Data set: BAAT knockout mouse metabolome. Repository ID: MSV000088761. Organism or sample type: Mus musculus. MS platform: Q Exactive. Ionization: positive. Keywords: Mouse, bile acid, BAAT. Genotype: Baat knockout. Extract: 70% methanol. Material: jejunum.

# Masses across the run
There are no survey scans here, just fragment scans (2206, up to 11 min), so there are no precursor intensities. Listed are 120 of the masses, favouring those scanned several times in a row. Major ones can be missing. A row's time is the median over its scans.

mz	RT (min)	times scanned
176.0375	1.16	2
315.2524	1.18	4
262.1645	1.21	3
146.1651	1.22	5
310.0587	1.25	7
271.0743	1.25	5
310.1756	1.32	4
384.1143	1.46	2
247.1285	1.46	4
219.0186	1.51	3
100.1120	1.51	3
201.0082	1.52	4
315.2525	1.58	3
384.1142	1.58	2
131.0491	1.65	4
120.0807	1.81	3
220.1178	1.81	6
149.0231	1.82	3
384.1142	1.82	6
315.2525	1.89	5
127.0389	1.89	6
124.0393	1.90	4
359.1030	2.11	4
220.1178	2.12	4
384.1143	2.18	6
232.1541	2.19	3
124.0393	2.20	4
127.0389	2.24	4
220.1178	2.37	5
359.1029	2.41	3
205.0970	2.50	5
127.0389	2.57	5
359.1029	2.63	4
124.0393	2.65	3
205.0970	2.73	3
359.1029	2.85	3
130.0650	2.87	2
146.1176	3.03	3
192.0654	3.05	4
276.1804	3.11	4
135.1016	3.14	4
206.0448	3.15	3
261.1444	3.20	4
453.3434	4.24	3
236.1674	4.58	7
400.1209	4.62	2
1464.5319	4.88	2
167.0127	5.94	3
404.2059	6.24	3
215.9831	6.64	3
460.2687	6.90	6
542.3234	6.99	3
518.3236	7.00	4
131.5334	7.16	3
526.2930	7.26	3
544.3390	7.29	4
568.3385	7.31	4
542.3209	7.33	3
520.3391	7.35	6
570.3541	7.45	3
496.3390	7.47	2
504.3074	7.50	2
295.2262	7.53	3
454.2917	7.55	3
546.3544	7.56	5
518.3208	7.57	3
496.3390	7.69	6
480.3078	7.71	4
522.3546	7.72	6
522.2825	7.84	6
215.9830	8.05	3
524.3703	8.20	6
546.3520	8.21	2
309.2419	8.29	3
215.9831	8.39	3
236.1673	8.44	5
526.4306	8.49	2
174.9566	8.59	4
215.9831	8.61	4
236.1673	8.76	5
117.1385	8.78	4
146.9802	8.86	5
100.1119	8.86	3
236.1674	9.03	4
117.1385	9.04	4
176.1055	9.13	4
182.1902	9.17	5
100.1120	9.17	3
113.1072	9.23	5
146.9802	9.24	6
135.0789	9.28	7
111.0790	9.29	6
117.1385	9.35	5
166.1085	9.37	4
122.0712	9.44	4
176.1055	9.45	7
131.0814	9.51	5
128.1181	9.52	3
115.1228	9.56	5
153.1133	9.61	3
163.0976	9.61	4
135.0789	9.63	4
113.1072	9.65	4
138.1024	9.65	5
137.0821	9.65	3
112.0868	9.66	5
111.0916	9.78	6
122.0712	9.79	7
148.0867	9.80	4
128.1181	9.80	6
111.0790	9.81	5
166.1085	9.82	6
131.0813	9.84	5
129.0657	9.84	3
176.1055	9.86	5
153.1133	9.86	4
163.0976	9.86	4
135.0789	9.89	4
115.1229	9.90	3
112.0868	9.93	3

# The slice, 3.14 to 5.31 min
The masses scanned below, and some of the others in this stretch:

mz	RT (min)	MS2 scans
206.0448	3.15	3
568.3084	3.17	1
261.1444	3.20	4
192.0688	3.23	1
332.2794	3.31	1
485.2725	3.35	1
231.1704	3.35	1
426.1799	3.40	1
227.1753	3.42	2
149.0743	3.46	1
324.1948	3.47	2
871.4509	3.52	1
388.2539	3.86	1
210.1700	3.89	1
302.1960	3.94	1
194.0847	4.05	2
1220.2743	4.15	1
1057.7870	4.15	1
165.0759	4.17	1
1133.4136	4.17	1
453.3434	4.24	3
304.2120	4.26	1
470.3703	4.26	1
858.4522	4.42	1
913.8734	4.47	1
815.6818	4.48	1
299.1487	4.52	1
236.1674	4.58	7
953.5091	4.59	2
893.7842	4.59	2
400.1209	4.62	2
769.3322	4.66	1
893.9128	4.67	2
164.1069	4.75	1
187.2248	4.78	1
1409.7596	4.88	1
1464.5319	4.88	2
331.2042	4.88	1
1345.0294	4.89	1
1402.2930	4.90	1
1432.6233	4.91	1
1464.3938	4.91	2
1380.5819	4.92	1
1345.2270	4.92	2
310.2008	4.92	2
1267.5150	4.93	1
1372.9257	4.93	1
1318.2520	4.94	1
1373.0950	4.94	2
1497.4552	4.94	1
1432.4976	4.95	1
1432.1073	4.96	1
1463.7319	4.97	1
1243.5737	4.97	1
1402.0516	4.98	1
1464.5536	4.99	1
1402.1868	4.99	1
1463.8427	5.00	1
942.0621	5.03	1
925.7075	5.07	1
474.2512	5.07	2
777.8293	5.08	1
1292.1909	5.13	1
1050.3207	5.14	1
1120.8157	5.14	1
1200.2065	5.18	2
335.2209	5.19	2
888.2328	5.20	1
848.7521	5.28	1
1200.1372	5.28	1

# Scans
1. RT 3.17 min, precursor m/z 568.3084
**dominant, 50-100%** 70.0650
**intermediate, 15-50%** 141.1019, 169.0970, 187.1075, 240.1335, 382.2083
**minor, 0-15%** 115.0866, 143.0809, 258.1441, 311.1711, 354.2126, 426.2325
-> Likely formula C25H41N7O8 ([M+H]+, ion C25H42N7O8+).
Chance of each structure for C25H41N7O8 [M+H]+:
- CC(N)C(=O)NC(C)C(=O)N1CCCC1C(=O)NC(C)C(=O)NC(C)C(=O)N1CCCC1C(=O)NC(C)C(=O)O (in silico), p=22%
- something else, p=78%
Peak assignments:
- 382.2083: C17H28N5O5+
- 311.1711: C14H23N4O4+
- 258.1441: C11H20N3O4+
- 240.1335: C11H18N3O3+
- 187.1075: C8H15N2O3+
- 169.0970: C8H13N2O2+
- 141.1019: C7H13N2O+
- 115.0866: C5H11N2O+
- 70.0650: C4H8N+

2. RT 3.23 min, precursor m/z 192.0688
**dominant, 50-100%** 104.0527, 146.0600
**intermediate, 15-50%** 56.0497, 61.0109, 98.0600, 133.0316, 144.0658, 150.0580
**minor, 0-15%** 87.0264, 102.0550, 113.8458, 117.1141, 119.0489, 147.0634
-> [M+H]+, C7H13NO3S, CSCCC(NC(C)=O)C(=O)O, N-acetyl-dl-methionine [level 2] The isomer CCCC(=O)NC(CS)C(=O)O fits about as well.
Peak assignments:
- 150.0580: C5H12NO2S+
- 144.0658: C6H10NO3+
- 133.0316: C5H9O2S+
- 104.0527: C4H10NS+
- 102.0550: C4H8NO2+
- 98.0600: C5H8NO+
- 61.0109: C2H5S+
- 56.0497: C3H6N+

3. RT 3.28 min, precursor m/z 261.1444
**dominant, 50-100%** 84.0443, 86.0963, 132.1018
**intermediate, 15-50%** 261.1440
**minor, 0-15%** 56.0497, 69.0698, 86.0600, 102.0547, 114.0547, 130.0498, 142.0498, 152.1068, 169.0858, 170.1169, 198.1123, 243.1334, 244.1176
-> Level 2: gamma-Glutamylleucine | C11H20N2O5 | [M+H]+ | CC(C)CC(NC(=O)CCC(N)C(=O)O)C(=O)O Isomers are not excluded. Belongs to Organic acids and derivatives / Carboxylic acids and derivatives.
Peak assignments:
- 261.1440: C11H21N2O5+ (precursor)
- 244.1176: C11H18NO5+
- 243.1334: C11H19N2O4+
- 198.1123: C10H16NO3+
- 170.1169: C9H16NO2+
- 169.0858: C9H13O3+
- 152.1068: C9H14NO+
- 142.0498: C6H8NO3+
- 132.1018: C6H14NO2+
- 130.0498: C5H8NO3+
- 102.0547: C4H8NO2+
- 86.0963: C5H12N+
- 86.0600: C4H8NO+
- 84.0443: C4H6NO+
- 56.0497: C3H6N+

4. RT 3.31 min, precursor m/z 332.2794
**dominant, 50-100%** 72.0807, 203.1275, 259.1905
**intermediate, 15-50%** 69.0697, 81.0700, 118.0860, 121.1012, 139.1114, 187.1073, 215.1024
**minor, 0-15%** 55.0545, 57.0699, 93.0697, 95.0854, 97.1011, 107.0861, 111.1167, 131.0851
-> The ion is C18H38NO4+. Likely class: Fatty Acyls.
Peak assignments:
- 259.1905: C14H27O4+
- 203.1275: C10H19O4+
- 139.1114: C9H15O+
- 131.0851: C10H11+
- 121.1012: C9H13+
- 111.1167: C8H15+
- 107.0861: C8H11+
- 97.1011: C7H13+
- 95.0854: C7H11+
- 93.0697: C7H9+
- 81.0700: C6H9+
- 69.0697: C5H9+
- 57.0699: C4H9+
- 55.0545: C4H7+

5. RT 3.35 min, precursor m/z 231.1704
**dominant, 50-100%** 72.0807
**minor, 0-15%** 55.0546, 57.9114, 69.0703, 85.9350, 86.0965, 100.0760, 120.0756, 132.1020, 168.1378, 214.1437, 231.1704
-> Likely formula C11H22N2O3 ([M+H]+, ion C11H23N2O3+). Likely class: Carboxylic acids and derivatives.
Chance of each structure for C11H22N2O3 [M+H]+:
- Valylleucine, CC(C)CC(NC(=O)C(N)C(C)C)C(=O)O, p=15%
- ValylIsoleucine, CCC(C)C(NC(=O)C(N)C(C)C)C(=O)O, p=9%
- something else, p=76%
Peak assignments:
- 231.1704: C11H23N2O3+ (precursor)
- 214.1437: C11H20NO3+
- 168.1378: C10H18NO+
- 132.1020: C6H14NO2+
- 100.0760: C5H10NO+
- 86.0965: C5H12N+
- 72.0807: C4H10N+
- 69.0703: C5H9+
- 55.0546: C4H7+

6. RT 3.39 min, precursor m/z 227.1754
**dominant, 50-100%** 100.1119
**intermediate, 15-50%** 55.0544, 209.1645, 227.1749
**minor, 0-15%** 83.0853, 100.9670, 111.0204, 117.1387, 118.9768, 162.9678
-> The ion is C12H23N2O2+.
Peak assignments:
- 227.1749: C12H23N2O2+ (precursor)
- 209.1645: C12H21N2O+
- 100.1119: C6H14N+
- 83.0853: C6H11+
- 55.0544: C4H7+

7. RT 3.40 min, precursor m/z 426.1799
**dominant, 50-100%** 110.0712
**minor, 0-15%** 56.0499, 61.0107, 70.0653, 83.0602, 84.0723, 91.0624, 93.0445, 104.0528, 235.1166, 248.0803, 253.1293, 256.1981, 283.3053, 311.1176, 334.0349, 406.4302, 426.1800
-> Likely formula C18H27N5O5S ([M+H]+, ion C18H28N5O5S+). Likely class: Carboxylic acids and derivatives.
Chance of each structure for C18H27N5O5S [M+H]+:
- CSCCC(NC(C)=O)C(=O)NC(Cc1cnc[nH]1)C(=O)N1CCCC1C(=O)O (in silico), p=22%
- something else, p=78%
Peak assignments:
- 426.1800: C18H28N5O5S+ (precursor)
- 311.1176: C13H19N4O3S+
- 253.1293: C11H17N4O3+
- 110.0712: C5H8N3+
- 104.0528: C4H10NS+
- 93.0445: C5H5N2+
- 83.0602: C4H7N2+

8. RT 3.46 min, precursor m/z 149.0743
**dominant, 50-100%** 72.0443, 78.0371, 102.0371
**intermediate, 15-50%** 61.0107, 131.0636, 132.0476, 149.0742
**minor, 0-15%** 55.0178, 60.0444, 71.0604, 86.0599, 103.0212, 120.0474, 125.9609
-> The ion is C5H13N2OS+. Likely class: Carboxylic acids and derivatives.
Peak assignments:
- 149.0742: C5H13N2OS+ (precursor)
- 132.0476: C5H10NOS+
- 131.0636: C5H11N2S+
- 120.0474: C4H10NOS+
- 103.0212: C4H7OS+
- 102.0371: C4H8NS+
- 78.0371: C2H8NS+
- 72.0443: C3H6NO+
- 61.0107: C2H5S+

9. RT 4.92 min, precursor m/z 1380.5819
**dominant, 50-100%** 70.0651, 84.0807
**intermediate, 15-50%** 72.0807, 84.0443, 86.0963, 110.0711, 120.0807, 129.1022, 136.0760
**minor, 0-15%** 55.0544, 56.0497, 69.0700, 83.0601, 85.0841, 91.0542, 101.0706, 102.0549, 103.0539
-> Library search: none. Formula: undetermined. By mass alone: 136.0760 C8H10NO+, 129.1022 C6H13N2O+, 120.0807 C8H10N+, 110.0711 C5H8N3+, 103.0539 C8H7+, 102.0549 C4H8NO2+, 91.0542 C7H7+, 86.0963 C5H12N+, 84.0807 C5H10N+, 84.0443 C4H6NO+, 83.0601 C4H7N2+, 72.0807 C4H10N+, 70.0651 C4H8N+, 56.0497 C3H6N+, 55.0544 C4H7+.

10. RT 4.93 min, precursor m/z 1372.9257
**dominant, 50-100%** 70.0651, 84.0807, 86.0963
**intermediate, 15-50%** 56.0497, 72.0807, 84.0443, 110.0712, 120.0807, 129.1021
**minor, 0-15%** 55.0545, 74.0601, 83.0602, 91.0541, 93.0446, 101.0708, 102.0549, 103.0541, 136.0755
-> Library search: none. Formula: undetermined. By mass alone: 136.0755 C8H10NO+, 129.1021 C6H13N2O+, 120.0807 C8H10N+, 110.0712 C5H8N3+, 103.0541 C8H7+, 102.0549 C4H8NO2+, 93.0446 C5H5N2+, 91.0541 C7H7+, 86.0963 C5H12N+, 84.0807 C5H10N+, 84.0443 C4H6NO+, 83.0602 C4H7N2+, 72.0807 C4H10N+, 70.0651 C4H8N+, 56.0497 C3H6N+, 55.0545 C4H7+.

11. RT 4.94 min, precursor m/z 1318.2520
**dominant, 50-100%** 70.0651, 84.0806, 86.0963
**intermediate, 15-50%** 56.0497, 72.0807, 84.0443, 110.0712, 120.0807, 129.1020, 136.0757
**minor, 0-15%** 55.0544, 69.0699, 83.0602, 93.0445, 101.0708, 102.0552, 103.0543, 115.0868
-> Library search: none. Formula: undetermined. By mass alone: 136.0757 C8H10NO+, 129.1020 C6H13N2O+, 120.0807 C8H10N+, 115.0868 C5H11N2O+, 110.0712 C5H8N3+, 103.0543 C8H7+, 102.0552 C4H8NO2+, 101.0708 C4H9N2O+, 93.0445 C5H5N2+, 86.0963 C5H12N+, 84.0806 C5H10N+, 84.0443 C4H6NO+, 83.0602 C4H7N2+, 72.0807 C4H10N+, 70.0651 C4H8N+, 69.0699 C5H9+, 56.0497 C3H6N+, 55.0544 C4H7+.

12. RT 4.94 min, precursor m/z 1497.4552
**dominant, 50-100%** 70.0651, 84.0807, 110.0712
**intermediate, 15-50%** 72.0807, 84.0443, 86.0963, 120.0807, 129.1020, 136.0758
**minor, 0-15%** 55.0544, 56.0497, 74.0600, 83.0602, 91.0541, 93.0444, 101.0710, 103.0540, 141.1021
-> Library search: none. Formula: undetermined. By mass alone: 141.1021 C7H13N2O+, 136.0758 C8H10NO+, 129.1020 C6H13N2O+, 120.0807 C8H10N+, 110.0712 C5H8N3+, 103.0540 C8H7+, 101.0710 C4H9N2O+, 93.0444 C5H5N2+, 91.0541 C7H7+, 86.0963 C5H12N+, 84.0807 C5H10N+, 84.0443 C4H6NO+, 83.0602 C4H7N2+, 74.0600 C3H8NO+, 72.0807 C4H10N+, 70.0651 C4H8N+, 56.0497 C3H6N+, 55.0544 C4H7+.

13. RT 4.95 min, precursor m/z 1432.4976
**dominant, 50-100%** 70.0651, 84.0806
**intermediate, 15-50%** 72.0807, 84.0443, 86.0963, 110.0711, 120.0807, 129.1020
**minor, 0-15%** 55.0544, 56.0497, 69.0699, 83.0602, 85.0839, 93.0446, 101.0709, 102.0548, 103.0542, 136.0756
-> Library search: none. Formula: undetermined. By mass alone: 136.0756 C8H10NO+, 129.1020 C6H13N2O+, 120.0807 C8H10N+, 110.0711 C5H8N3+, 103.0542 C8H7+, 102.0548 C4H8NO2+, 93.0446 C5H5N2+, 86.0963 C5H12N+, 84.0806 C5H10N+, 84.0443 C4H6NO+, 83.0602 C4H7N2+, 72.0807 C4H10N+, 70.0651 C4H8N+, 56.0497 C3H6N+, 55.0544 C4H7+.

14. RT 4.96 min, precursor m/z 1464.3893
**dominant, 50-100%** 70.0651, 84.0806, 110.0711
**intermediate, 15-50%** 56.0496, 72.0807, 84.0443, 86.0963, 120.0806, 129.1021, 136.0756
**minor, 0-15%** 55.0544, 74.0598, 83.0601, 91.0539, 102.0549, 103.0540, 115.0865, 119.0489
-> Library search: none. Formula: undetermined. By mass alone: 136.0756 C8H10NO+, 129.1021 C6H13N2O+, 120.0806 C8H10N+, 115.0865 C5H11N2O+, 110.0711 C5H8N3+, 103.0540 C8H7+, 102.0549 C4H8NO2+, 91.0539 C7H7+, 86.0963 C5H12N+, 84.0806 C5H10N+, 84.0443 C4H6NO+, 83.0601 C4H7N2+, 74.0598 C3H8NO+, 72.0807 C4H10N+, 70.0651 C4H8N+, 56.0496 C3H6N+, 55.0544 C4H7+.

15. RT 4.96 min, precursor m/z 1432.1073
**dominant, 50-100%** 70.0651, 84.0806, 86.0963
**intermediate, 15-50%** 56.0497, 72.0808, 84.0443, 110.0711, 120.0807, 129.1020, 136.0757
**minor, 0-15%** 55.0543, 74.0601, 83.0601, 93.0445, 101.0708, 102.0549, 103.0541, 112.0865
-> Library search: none. Formula: undetermined. By mass alone: 136.0757 C8H10NO+, 129.1020 C6H13N2O+, 120.0807 C8H10N+, 112.0865 C5H10N3+, 110.0711 C5H8N3+, 103.0541 C8H7+, 102.0549 C4H8NO2+, 101.0708 C4H9N2O+, 93.0445 C5H5N2+, 86.0963 C5H12N+, 84.0806 C5H10N+, 84.0443 C4H6NO+, 83.0601 C4H7N2+, 72.0808 C4H10N+, 70.0651 C4H8N+, 56.0497 C3H6N+, 55.0543 C4H7+.

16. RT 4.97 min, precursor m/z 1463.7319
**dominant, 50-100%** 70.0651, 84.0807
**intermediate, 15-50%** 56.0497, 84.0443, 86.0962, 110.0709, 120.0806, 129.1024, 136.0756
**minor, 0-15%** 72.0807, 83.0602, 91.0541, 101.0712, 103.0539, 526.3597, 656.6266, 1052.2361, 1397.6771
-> Likely formula C34H52N6O11 ([2M+Na]+, ion C68H104N12NaO22+). This ion alone may not settle the call.
Peak assignments:
- 136.0756: C8H10NO+
- 129.1024: C6H13N2O+
- 120.0806: C8H10N+
- 110.0709: C5H8N3+
- 103.0539: C8H7+
- 101.0712: C4H9N2O+
- 91.0541: C7H7+
- 86.0962: C5H12N+
- 84.0807: C5H10N+
- 84.0443: C4H6NO+
- 83.0602: C4H7N2+
- 72.0807: C4H10N+
- 70.0651: C4H8N+
- 56.0497: C3H6N+

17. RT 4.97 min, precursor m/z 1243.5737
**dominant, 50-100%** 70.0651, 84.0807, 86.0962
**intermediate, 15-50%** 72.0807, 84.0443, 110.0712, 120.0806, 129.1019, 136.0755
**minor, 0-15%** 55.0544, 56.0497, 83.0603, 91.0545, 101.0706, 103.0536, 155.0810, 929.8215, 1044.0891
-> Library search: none. Formula: undetermined. By mass alone: 155.0810 C7H11N2O2+, 136.0755 C8H10NO+, 129.1019 C6H13N2O+, 120.0806 C8H10N+, 110.0712 C5H8N3+, 103.0536 C8H7+, 101.0706 C4H9N2O+, 91.0545 C7H7+, 86.0962 C5H12N+, 84.0807 C5H10N+, 84.0443 C4H6NO+, 83.0603 C4H7N2+, 72.0807 C4H10N+, 70.0651 C4H8N+, 56.0497 C3H6N+, 55.0544 C4H7+.

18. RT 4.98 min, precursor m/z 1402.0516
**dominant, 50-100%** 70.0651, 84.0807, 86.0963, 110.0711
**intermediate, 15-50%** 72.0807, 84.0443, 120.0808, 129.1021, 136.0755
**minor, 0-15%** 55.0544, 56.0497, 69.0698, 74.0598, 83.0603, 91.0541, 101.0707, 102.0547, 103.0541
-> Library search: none. Formula: undetermined. By mass alone: 136.0755 C8H10NO+, 129.1021 C6H13N2O+, 120.0808 C8H10N+, 110.0711 C5H8N3+, 103.0541 C8H7+, 102.0547 C4H8NO2+, 101.0707 C4H9N2O+, 91.0541 C7H7+, 86.0963 C5H12N+, 84.0807 C5H10N+, 84.0443 C4H6NO+, 83.0603 C4H7N2+, 74.0598 C3H8NO+, 72.0807 C4H10N+, 70.0651 C4H8N+, 69.0698 C5H9+, 56.0497 C3H6N+, 55.0544 C4H7+.

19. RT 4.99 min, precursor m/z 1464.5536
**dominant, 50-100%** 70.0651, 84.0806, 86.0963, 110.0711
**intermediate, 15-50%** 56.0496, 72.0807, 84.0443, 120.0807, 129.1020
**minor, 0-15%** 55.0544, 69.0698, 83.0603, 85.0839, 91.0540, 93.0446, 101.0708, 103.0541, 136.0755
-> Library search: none. Formula: undetermined. By mass alone: 136.0755 C8H10NO+, 129.1020 C6H13N2O+, 120.0807 C8H10N+, 110.0711 C5H8N3+, 103.0541 C8H7+, 101.0708 C4H9N2O+, 93.0446 C5H5N2+, 91.0540 C7H7+, 86.0963 C5H12N+, 84.0806 C5H10N+, 84.0443 C4H6NO+, 83.0603 C4H7N2+, 72.0807 C4H10N+, 70.0651 C4H8N+, 69.0698 C5H9+, 56.0496 C3H6N+, 55.0544 C4H7+.

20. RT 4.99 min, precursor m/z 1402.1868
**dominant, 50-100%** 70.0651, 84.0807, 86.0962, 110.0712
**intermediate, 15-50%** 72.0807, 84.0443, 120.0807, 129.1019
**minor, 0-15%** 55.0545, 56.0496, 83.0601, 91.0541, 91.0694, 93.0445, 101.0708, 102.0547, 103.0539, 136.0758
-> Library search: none. Formula: undetermined. By mass alone: 136.0758 C8H10NO+, 129.1019 C6H13N2O+, 120.0807 C8H10N+, 110.0712 C5H8N3+, 103.0539 C8H7+, 102.0547 C4H8NO2+, 101.0708 C4H9N2O+, 93.0445 C5H5N2+, 91.0541 C7H7+, 86.0962 C5H12N+, 84.0807 C5H10N+, 84.0443 C4H6NO+, 83.0601 C4H7N2+, 72.0807 C4H10N+, 70.0651 C4H8N+, 56.0496 C3H6N+, 55.0545 C4H7+.

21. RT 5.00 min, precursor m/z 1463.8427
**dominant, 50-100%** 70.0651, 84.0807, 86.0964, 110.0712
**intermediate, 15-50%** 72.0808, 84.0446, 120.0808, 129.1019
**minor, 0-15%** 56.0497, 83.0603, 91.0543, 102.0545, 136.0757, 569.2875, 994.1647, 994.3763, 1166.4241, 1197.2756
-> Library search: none. Formula: undetermined. By mass alone: 136.0757 C8H10NO+, 129.1019 C6H13N2O+, 120.0808 C8H10N+, 110.0712 C5H8N3+, 102.0545 C4H8NO2+, 91.0543 C7H7+, 86.0964 C5H12N+, 84.0807 C5H10N+, 84.0446 C4H6NO+, 83.0603 C4H7N2+, 72.0808 C4H10N+, 70.0651 C4H8N+, 56.0497 C3H6N+.

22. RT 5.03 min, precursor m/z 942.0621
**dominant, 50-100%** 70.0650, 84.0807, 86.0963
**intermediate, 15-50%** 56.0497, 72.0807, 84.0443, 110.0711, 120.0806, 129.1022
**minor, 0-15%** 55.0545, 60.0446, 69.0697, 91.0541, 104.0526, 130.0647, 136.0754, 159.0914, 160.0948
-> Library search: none. Formula: undetermined. By mass alone: 159.0914 C10H11N2+, 136.0754 C8H10NO+, 130.0647 C9H8N+, 129.1022 C6H13N2O+, 120.0806 C8H10N+, 110.0711 C5H8N3+, 91.0541 C7H7+, 86.0963 C5H12N+, 84.0807 C5H10N+, 84.0443 C4H6NO+, 72.0807 C4H10N+, 70.0650 C4H8N+, 69.0697 C5H9+, 60.0446 C2H6NO+, 56.0497 C3H6N+, 55.0545 C4H7+.

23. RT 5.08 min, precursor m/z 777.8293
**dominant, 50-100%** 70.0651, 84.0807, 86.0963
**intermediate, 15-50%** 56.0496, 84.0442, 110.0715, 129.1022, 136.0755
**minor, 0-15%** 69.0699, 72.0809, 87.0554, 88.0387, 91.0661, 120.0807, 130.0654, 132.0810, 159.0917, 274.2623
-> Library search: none. Formula: undetermined. By mass alone: 159.0917 C10H11N2+, 136.0755 C8H10NO+, 132.0810 C9H10N+, 130.0654 C9H8N+, 129.1022 C6H13N2O+, 120.0807 C8H10N+, 110.0715 C5H8N3+, 88.0387 C3H6NO2+, 87.0554 C3H7N2O+, 86.0963 C5H12N+, 84.0807 C5H10N+, 84.0442 C4H6NO+, 72.0809 C4H10N+, 70.0651 C4H8N+, 69.0699 C5H9+, 56.0496 C3H6N+.

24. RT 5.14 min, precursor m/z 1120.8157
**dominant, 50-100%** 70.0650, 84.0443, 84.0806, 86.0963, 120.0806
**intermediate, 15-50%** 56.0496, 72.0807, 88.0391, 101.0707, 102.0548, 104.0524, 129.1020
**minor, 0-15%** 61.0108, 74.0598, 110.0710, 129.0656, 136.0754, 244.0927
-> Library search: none. Formula: undetermined. By mass alone: 136.0754 C8H10NO+, 129.1020 C6H13N2O+, 129.0656 C5H9N2O2+, 120.0806 C8H10N+, 110.0710 C5H8N3+, 102.0548 C4H8NO2+, 101.0707 C4H9N2O+, 88.0391 C3H6NO2+, 86.0963 C5H12N+, 84.0806 C5H10N+, 84.0443 C4H6NO+, 74.0598 C3H8NO+, 72.0807 C4H10N+, 70.0650 C4H8N+, 56.0496 C3H6N+.

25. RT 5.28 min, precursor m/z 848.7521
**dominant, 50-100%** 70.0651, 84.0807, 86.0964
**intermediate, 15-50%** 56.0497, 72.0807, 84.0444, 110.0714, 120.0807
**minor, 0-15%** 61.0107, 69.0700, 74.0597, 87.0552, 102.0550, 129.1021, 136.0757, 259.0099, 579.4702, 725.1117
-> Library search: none. Formula: undetermined. By mass alone: 136.0757 C8H10NO+, 129.1021 C6H13N2O+, 120.0807 C8H10N+, 110.0714 C5H8N3+, 102.0550 C4H8NO2+, 87.0552 C3H7N2O+, 86.0964 C5H12N+, 84.0807 C5H10N+, 84.0444 C4H6NO+, 74.0597 C3H8NO+, 72.0807 C4H10N+, 70.0651 C4H8N+, 69.0700 C5H9+, 56.0497 C3H6N+.

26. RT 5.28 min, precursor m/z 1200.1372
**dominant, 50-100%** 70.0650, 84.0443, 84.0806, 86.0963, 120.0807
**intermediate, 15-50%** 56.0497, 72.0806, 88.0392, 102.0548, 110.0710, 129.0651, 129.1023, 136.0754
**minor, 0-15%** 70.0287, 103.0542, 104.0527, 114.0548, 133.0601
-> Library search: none. Formula: undetermined. By mass alone: 136.0754 C8H10NO+, 129.1023 C6H13N2O+, 129.0651 C5H9N2O2+, 120.0807 C8H10N+, 114.0548 C5H8NO2+, 110.0710 C5H8N3+, 103.0542 C8H7+, 102.0548 C4H8NO2+, 88.0392 C3H6NO2+, 86.0963 C5H12N+, 84.0806 C5H10N+, 84.0443 C4H6NO+, 72.0806 C4H10N+, 70.0650 C4H8N+, 70.0287 C3H4NO+, 56.0497 C3H6N+.

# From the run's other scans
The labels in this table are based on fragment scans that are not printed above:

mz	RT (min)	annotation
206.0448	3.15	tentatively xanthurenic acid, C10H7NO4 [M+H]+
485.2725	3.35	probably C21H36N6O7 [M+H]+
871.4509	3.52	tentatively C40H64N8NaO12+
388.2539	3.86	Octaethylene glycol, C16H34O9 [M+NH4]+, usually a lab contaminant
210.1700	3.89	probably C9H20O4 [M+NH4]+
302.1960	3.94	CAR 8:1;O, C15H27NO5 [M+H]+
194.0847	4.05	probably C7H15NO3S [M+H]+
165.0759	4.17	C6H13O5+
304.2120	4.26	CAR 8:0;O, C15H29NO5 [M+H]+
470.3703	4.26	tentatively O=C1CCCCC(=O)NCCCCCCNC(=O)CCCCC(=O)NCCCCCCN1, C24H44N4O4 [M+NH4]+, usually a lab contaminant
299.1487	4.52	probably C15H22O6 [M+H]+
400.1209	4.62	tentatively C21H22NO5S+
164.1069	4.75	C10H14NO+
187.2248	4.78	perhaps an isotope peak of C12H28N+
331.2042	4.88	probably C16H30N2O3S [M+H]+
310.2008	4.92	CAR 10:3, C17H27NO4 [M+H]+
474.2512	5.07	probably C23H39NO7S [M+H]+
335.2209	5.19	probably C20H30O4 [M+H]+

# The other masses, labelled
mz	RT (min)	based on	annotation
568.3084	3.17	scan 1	probably C25H41N7O8 [M+H]+
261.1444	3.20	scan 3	putatively gamma-Glutamylleucine or an isomer, C11H20N2O5 [M+H]+
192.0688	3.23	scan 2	putatively N-acetyl-dl-methionine or an isomer, C7H13NO3S [M+H]+
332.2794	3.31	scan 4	C18H38NO4+
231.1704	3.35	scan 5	probably C11H22N2O3 [M+H]+
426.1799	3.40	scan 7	probably C18H27N5O5S [M+H]+
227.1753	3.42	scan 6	C12H23N2O2+
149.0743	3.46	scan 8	C5H13N2OS+
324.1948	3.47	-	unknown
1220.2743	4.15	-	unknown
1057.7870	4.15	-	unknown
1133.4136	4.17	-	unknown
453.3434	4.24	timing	probably [M+H]+ of the molecule that gives 470.3703 (tentatively O=C1CCCCC(=O)NCCCCCCNC(=O)CCCCC(=O)NCCCCCCN1), usually a lab contaminant
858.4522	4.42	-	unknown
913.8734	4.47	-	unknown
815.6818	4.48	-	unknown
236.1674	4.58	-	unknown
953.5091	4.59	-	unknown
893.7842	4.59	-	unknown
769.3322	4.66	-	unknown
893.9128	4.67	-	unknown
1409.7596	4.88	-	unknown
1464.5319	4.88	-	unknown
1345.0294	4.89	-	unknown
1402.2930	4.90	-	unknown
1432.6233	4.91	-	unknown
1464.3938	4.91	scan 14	unknown
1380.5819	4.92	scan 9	unknown
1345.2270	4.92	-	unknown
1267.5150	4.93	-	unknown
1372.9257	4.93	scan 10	unknown
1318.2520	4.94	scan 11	unknown
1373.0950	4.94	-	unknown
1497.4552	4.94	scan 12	unknown
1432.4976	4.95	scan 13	unknown
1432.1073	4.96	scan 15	unknown
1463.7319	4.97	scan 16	probably C34H52N6O11 [2M+Na]+
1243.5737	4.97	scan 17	unknown
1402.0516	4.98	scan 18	unknown
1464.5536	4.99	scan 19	unknown
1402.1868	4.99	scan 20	unknown
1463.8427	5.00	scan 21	unknown
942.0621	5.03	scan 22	unknown
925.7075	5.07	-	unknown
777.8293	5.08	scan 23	unknown
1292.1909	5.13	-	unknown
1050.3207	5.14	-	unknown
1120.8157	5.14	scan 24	unknown
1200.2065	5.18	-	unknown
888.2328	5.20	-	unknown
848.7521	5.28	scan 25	unknown
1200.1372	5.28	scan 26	unknown

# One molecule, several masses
- At 4.26 min, 2 masses probably come from one molecule, tentatively O=C1CCCCC(=O)NCCCCCCNC(=O)CCCCC(=O)NCCCCCCN1 (C24H44N4O4), usually a lab contaminant: 470.3703 [M+NH4]+ and 453.3434 [M+H]+.